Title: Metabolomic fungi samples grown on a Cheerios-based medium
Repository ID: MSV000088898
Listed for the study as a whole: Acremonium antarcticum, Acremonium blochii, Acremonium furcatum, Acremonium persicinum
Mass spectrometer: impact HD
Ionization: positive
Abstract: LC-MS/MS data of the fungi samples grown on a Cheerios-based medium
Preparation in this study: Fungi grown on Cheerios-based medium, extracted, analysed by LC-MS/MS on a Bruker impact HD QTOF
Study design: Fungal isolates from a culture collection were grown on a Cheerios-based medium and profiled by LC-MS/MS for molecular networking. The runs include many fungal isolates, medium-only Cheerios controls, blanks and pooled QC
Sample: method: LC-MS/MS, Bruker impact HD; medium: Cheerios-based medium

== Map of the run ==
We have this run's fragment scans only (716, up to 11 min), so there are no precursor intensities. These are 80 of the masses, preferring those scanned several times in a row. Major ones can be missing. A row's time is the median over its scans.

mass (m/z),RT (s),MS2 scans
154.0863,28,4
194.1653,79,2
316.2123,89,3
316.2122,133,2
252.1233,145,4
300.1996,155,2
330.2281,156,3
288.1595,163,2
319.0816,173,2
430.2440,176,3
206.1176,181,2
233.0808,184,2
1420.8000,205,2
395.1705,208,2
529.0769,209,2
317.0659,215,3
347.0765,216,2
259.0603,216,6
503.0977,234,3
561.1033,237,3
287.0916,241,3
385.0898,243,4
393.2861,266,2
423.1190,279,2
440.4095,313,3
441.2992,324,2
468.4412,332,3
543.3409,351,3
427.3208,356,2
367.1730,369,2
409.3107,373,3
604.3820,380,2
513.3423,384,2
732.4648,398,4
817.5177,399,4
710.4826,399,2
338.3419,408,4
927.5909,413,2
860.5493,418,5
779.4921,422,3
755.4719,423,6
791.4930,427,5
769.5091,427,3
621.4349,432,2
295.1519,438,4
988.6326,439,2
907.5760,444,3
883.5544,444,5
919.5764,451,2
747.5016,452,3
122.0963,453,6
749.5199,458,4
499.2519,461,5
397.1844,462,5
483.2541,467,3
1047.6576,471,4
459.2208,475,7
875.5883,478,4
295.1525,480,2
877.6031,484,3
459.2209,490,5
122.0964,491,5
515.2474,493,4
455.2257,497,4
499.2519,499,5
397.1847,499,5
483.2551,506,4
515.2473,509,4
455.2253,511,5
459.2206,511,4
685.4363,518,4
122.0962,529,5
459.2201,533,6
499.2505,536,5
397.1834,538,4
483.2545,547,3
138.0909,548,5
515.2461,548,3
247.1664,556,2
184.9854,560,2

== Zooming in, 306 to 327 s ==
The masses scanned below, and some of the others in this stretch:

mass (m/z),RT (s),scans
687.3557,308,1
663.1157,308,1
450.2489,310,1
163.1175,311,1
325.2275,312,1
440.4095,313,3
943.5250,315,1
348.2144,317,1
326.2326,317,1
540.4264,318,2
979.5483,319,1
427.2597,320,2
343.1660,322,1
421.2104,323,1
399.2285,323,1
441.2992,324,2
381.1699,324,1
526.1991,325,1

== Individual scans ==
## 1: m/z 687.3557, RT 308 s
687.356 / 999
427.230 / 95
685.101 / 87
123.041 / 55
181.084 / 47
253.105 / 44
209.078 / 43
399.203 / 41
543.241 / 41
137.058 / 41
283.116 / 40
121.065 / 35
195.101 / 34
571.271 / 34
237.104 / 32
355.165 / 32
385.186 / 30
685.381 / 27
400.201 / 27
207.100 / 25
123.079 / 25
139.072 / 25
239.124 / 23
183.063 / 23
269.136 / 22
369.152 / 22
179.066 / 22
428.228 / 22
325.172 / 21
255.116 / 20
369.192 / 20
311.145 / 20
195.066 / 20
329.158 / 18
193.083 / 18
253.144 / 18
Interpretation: Small ions: 121.065 C8H9O+. No confident formula. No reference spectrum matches.

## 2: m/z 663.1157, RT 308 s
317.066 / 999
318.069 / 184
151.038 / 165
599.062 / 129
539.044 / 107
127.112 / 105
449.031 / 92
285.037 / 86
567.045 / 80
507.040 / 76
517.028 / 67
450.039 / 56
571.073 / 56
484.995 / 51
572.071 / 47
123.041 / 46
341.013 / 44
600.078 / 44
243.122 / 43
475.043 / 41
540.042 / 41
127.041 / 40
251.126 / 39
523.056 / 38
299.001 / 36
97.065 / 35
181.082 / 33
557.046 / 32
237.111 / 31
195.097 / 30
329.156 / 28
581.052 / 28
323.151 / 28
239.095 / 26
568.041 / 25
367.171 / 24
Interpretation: Ion formula probably C27H28NaO18+. A better scan would help confirm this. Confidence 0.72.
Fragment ions:
571.073 C26H19O15+
539.044 C25H15O14+
507.040 C21H15O15+
484.995 C19H10NaO14+
449.031 C17H14NaO13+
341.013 C13H9O11+
317.066 C16H13O7+
285.037 C13H10NaO6+
243.122 C12H19O5+
151.038 C8H7O3+
127.112 C8H15O+

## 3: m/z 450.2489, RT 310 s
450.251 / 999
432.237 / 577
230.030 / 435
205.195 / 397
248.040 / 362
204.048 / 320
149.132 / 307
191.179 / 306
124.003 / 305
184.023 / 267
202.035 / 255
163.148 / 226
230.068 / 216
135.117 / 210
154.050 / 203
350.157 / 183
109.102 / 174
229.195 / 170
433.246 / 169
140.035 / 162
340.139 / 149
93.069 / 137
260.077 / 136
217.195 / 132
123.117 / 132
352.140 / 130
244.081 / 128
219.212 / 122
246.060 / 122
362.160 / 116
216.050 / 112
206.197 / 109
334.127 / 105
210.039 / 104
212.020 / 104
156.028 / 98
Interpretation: Likely formula C24H35NO7 ([M+H]+, ion C24H36NO7+). Confidence 0.83.
Fragment ions:
450.251 C24H36NO7+ (precursor)
433.246 C24H35NO6+•
432.237 C24H34NO6+ loss of H2O
362.160 C19H24NO6+ loss of C5H12O
352.140 C17H22NO7+ loss of C7H14
340.139 C16H22NO7+
334.127 C17H20NO6+
260.077 C10H14NO7+
246.060 C9H12NO7+
244.081 C10H14NO6+
230.030 C8H8NO7+
229.195 C17H25+
217.195 C16H25+
216.050 C8H10NO6+
210.039 C9H8NO5+
205.195 C15H25+
202.035 C7H8NO6+
191.179 C14H23+
184.023 C7H6NO5+
163.148 C12H19+
154.050 C7H8NO3+
149.132 C11H17+
135.117 C10H15+
123.117 C9H15+
109.102 C8H13+
93.069 C7H9+

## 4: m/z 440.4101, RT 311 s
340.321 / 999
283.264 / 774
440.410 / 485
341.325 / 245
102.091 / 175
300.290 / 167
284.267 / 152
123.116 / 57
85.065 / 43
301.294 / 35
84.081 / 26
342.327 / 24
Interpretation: Likely formula C27H53NO3 ([M+H]+, ion C27H54NO3+). Confidence 0.95.
Fragment ions:
440.410 C27H54NO3+ (precursor)
340.321 C21H42NO2+
300.290 C18H38NO2+
283.264 C18H35O2+
123.116 C9H15+
102.091 C5H12NO+
85.065 C5H9O+
Ranked candidates for C27H53NO3 [M+H]+:
CCCCCCCCCCCCCCCC(=O)OCCN1C(C)(C)CC(O)CC1(C)C (in silico) (0.20)
something else (0.80)

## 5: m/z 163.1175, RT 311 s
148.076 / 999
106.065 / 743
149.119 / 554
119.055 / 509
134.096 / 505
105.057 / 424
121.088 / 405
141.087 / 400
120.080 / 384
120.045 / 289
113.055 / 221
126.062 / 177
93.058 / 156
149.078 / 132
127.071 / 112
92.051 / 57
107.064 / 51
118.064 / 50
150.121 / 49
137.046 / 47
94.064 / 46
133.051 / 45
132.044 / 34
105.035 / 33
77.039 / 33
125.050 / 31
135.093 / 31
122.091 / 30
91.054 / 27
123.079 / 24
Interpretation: No confident formula. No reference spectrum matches.

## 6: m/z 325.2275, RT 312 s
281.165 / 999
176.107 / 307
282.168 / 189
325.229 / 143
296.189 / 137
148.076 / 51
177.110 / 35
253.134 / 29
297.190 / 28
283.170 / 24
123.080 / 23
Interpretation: The ion is C21H29N2O+. Confidence 1.00.
Fragment ions:
325.229 C21H29N2O+ (precursor)
281.165 C18H21N2O+ loss of C3H8
176.107 C11H14NO+
148.076 C9H10NO+

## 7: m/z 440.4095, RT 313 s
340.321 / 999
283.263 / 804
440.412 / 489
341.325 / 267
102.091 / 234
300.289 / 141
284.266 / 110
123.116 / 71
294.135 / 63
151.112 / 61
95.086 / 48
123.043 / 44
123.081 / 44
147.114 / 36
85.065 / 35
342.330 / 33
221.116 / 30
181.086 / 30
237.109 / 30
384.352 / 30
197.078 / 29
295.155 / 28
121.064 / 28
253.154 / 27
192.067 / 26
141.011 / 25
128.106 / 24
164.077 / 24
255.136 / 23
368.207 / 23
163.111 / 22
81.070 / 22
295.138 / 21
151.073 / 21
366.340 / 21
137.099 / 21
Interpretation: Likely formula C27H53NO3 ([M+H]+, ion C27H54NO3+). Confidence 0.91.
Fragment ions:
440.412 C27H54NO3+ (precursor)
340.321 C21H42NO2+
300.289 C18H38NO2+
283.263 C18H35O2+
151.112 C10H15O+
123.081 C8H11O+
102.091 C5H12NO+
95.086 C7H11+
Ranked candidates for C27H53NO3 [M+H]+:
CCCCCCCCCCCCCCCC(=O)OCCN1C(C)(C)CC(O)CC1(C)C (in silico) (0.20)
something else (0.80)

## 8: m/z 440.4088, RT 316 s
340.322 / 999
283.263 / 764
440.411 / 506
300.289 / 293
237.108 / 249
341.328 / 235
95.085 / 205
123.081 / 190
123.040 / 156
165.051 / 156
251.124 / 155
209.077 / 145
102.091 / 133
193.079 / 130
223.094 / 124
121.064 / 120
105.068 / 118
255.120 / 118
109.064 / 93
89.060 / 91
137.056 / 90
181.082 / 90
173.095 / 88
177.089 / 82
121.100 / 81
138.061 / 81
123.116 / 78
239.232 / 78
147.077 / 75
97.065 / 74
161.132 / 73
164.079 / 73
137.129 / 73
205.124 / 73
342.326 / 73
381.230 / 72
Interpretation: Ion formula probably C27H54NO3+. A better scan would help confirm this. Confidence 0.79.
Fragment ions:
440.411 C27H54NO3+ (precursor)
340.322 C21H42NO2+
300.289 C18H38NO2+
283.263 C18H35O2+
161.132 C12H17+
123.116 C9H15+
123.081 C8H11O+
121.064 C8H9O+
109.064 C7H9O+
97.065 C6H9O+
95.085 C7H11+

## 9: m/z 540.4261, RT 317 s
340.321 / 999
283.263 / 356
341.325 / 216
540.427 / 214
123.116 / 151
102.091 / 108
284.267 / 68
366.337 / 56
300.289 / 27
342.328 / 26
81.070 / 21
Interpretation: Likely formula C31H57NO6 ([M+H]+, ion C31H58NO6+). Confidence 0.81. Likely class: Fatty Acyls.
Fragment ions:
540.427 C31H58NO6+ (precursor)
366.337 C23H44NO2+
340.321 C21H42NO2+
283.263 C18H35O2+
123.116 C9H15+
102.091 C5H12NO+
Ranked candidates for C31H57NO6 [M+H]+:
CCCCCCCCCCCCCCCC(=O)OCCN1C(C)(C)CC(OC(=O)CCC(=O)O)CC1(C)C (in silico) (0.23)
something else (0.77)

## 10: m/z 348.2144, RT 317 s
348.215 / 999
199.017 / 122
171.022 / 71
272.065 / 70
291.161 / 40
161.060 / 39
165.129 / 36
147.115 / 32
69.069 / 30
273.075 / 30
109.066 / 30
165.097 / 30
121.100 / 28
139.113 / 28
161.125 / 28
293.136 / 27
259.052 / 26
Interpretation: The ion is C18H31NNaO4+. Another ion of the same compound would help confirm this.

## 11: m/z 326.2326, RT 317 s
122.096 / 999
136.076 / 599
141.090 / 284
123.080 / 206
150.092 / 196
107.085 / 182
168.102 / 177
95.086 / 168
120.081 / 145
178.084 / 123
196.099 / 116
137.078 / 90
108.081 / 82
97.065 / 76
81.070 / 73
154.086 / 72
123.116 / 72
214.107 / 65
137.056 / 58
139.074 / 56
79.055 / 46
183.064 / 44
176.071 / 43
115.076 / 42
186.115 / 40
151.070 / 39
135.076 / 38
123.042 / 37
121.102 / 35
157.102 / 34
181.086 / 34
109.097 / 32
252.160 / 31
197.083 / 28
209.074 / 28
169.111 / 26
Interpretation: Likely formula C18H31NO4 ([M+H]+, ion C18H32NO4+). Confidence 0.90.
Fragment ions:
214.107 C10H16NO4+
183.064 C9H11O4+
176.071 C10H10NO2+
168.102 C9H14NO2+
154.086 C8H12NO2+
150.092 C9H12NO+
141.090 C8H13O2+
136.076 C8H10NO+
123.116 C9H15+
123.080 C8H11O+
122.096 C8H12N+
120.081 C8H10N+
115.076 C6H11O2+
108.081 C7H10N+
107.085 C8H11+
97.065 C6H9O+
95.086 C7H11+
81.070 C6H9+
79.055 C6H7+

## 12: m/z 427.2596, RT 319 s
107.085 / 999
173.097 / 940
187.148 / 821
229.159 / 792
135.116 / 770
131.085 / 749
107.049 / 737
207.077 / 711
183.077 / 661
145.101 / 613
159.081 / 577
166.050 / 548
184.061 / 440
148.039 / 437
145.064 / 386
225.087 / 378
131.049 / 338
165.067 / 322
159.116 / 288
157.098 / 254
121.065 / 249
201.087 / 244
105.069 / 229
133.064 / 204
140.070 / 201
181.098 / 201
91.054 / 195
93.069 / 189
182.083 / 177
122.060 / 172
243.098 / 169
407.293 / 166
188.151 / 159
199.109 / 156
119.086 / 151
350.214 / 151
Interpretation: Likely formula C25H34N2O4 ([M+H]+, ion C25H35N2O4+). Confidence 0.73.
Fragment ions:
229.159 C16H21O+
225.087 C10H13N2O4+
207.077 C10H11N2O3+
201.087 C8H13N2O4+
187.148 C14H19+
184.061 C8H10NO4+
182.083 C12H10N2+•
181.098 C9H13N2O2+
173.097 C12H13O+
166.050 C8H8NO3+
165.067 C8H9N2O2+
159.116 C12H15+
159.081 C11H11O+
148.039 C8H6NO2+
145.101 C11H13+
145.064 C10H9O+
140.070 C7H10NO2+
135.116 C10H15+
133.064 C9H9O+
131.085 C10H11+
131.049 C9H7O+
122.060 C7H8NO+
121.065 C8H9O+
119.086 C9H11+
107.085 C8H11+
107.049 C7H7O+
105.069 C8H9+
93.069 C7H9+
91.054 C7H7+

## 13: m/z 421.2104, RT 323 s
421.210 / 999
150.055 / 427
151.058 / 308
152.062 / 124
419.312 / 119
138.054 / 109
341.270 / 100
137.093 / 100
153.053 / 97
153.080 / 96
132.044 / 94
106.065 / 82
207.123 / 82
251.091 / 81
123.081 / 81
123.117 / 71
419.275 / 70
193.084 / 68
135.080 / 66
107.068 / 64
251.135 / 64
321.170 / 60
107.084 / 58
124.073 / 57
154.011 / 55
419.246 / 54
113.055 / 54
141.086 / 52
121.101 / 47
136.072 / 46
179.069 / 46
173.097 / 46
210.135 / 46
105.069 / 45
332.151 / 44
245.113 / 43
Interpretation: Ion formula probably C23H30N2NaO4+. Confidence 0.53.
Fragment ions:
421.210 C23H30N2NaO4+ (precursor)
321.170 C19H24NNaO2+•
251.091 C14H14NNaO2+•
210.135 C11H18N2O2+•
193.084 C9H14NaO3+
173.097 C12H13O+
154.011 C4H5NNaO4+
153.053 C6H10NaO3+
150.055 C8H8NO2+
138.054 C7H8NO2+
137.093 C7H14NaO+
136.072 C6H11NNaO+
135.080 C9H11O+
132.044 C8H6NO+
124.073 C5H11NNaO+
123.117 C9H15+
123.081 C8H11O+
121.101 C9H13+
106.065 C7H8N+
105.069 C8H9+

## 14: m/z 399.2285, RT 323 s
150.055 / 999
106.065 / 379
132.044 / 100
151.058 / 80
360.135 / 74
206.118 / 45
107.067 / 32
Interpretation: Tentatively CCCCOC(=O)Nc1ccc(Cc2ccc(NC(=O)OCCCC)cc2)cc1 or a related isomer (C23H30N2O4, [M+H]+). Confidence 0.50. Likely class: Benzene and substituted derivatives.
Fragment ions:
206.118 C12H16NO2+
150.055 C8H8NO2+
132.044 C8H6NO+
106.065 C7H8N+
Ranked candidates for C23H30N2O4 [M+H]+:
CCCCOC(=O)Nc1ccc(Cc2ccc(NC(=O)OCCCC)cc2)cc1 (0.20)
CC(C)COC(=O)Nc1ccc(Cc2ccc(NC(=O)OCC(C)C)cc2)cc1 (0.19)
something else (0.61)

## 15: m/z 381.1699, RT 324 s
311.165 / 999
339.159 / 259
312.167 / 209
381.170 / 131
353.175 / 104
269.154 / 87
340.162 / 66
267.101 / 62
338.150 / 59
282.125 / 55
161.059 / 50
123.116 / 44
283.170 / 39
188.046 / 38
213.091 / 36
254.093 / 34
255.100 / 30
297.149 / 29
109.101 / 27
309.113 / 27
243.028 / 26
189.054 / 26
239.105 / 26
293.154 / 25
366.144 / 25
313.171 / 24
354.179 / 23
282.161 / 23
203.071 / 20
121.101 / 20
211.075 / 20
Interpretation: The ion is C23H25O5+. Confidence 0.98.
Fragment ions:
381.170 C23H25O5+ (precursor)
353.175 C22H25O4+ loss of CO
339.159 C21H23O4+ loss of C2H2O
311.165 C20H23O3+ loss of C3H2O2
269.154 C18H21O2+
267.101 C17H15O3+
161.059 C10H9O2+
123.116 C9H15+

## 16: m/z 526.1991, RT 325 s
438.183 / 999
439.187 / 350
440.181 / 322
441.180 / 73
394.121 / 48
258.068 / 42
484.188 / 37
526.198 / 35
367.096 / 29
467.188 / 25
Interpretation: Candidate ion formulas, none certain: C25H33N3NaO6S+ 0.10. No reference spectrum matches.

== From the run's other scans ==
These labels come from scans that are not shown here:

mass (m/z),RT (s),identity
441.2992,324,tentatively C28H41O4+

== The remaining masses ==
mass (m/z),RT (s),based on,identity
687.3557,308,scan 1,unlabelled
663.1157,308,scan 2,tentatively C27H28NaO18+
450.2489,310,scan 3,probably C24H35NO7 [M+H]+
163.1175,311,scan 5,unlabelled
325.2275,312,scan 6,C21H29N2O+
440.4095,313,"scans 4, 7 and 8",probably C27H53NO3 [M+H]+
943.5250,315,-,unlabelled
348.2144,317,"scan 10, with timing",probably [M+Na]+ of the molecule that gives 326.2326 (C18H31NO4)
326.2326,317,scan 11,probably C18H31NO4 [M+H]+
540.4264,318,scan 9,probably C31H57NO6 [M+H]+
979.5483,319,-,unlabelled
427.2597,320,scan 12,probably C25H34N2O4 [M+H]+
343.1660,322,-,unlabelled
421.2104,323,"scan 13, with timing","probably [M+Na]+ of the molecule that gives 399.2285 (tentatively CCCCOC(=O)Nc1ccc(Cc2ccc(NC(=O)OCCCC)cc2)cc1 or an isomer), usually a lab contaminant"
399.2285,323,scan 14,"tentatively CCCCOC(=O)Nc1ccc(Cc2ccc(NC(=O)OCCCC)cc2)cc1 or an isomer, C23H30N2O4 [M+H]+, usually a lab contaminant"
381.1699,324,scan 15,C23H25O5+
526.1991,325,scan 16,unlabelled

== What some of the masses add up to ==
- At 317 s, 2 masses probably come from one molecule, C18H31NO4: 326.2326 [M+H]+ and 348.2144 [M+Na]+.
- At 323 s, 2 masses probably come from one molecule, tentatively CCCCOC(=O)Nc1ccc(Cc2ccc(NC(=O)OCCCC)cc2)cc1 or an isomer (C23H30N2O4), usually a lab contaminant: 399.2285 [M+H]+ and 421.2104 [M+Na]+.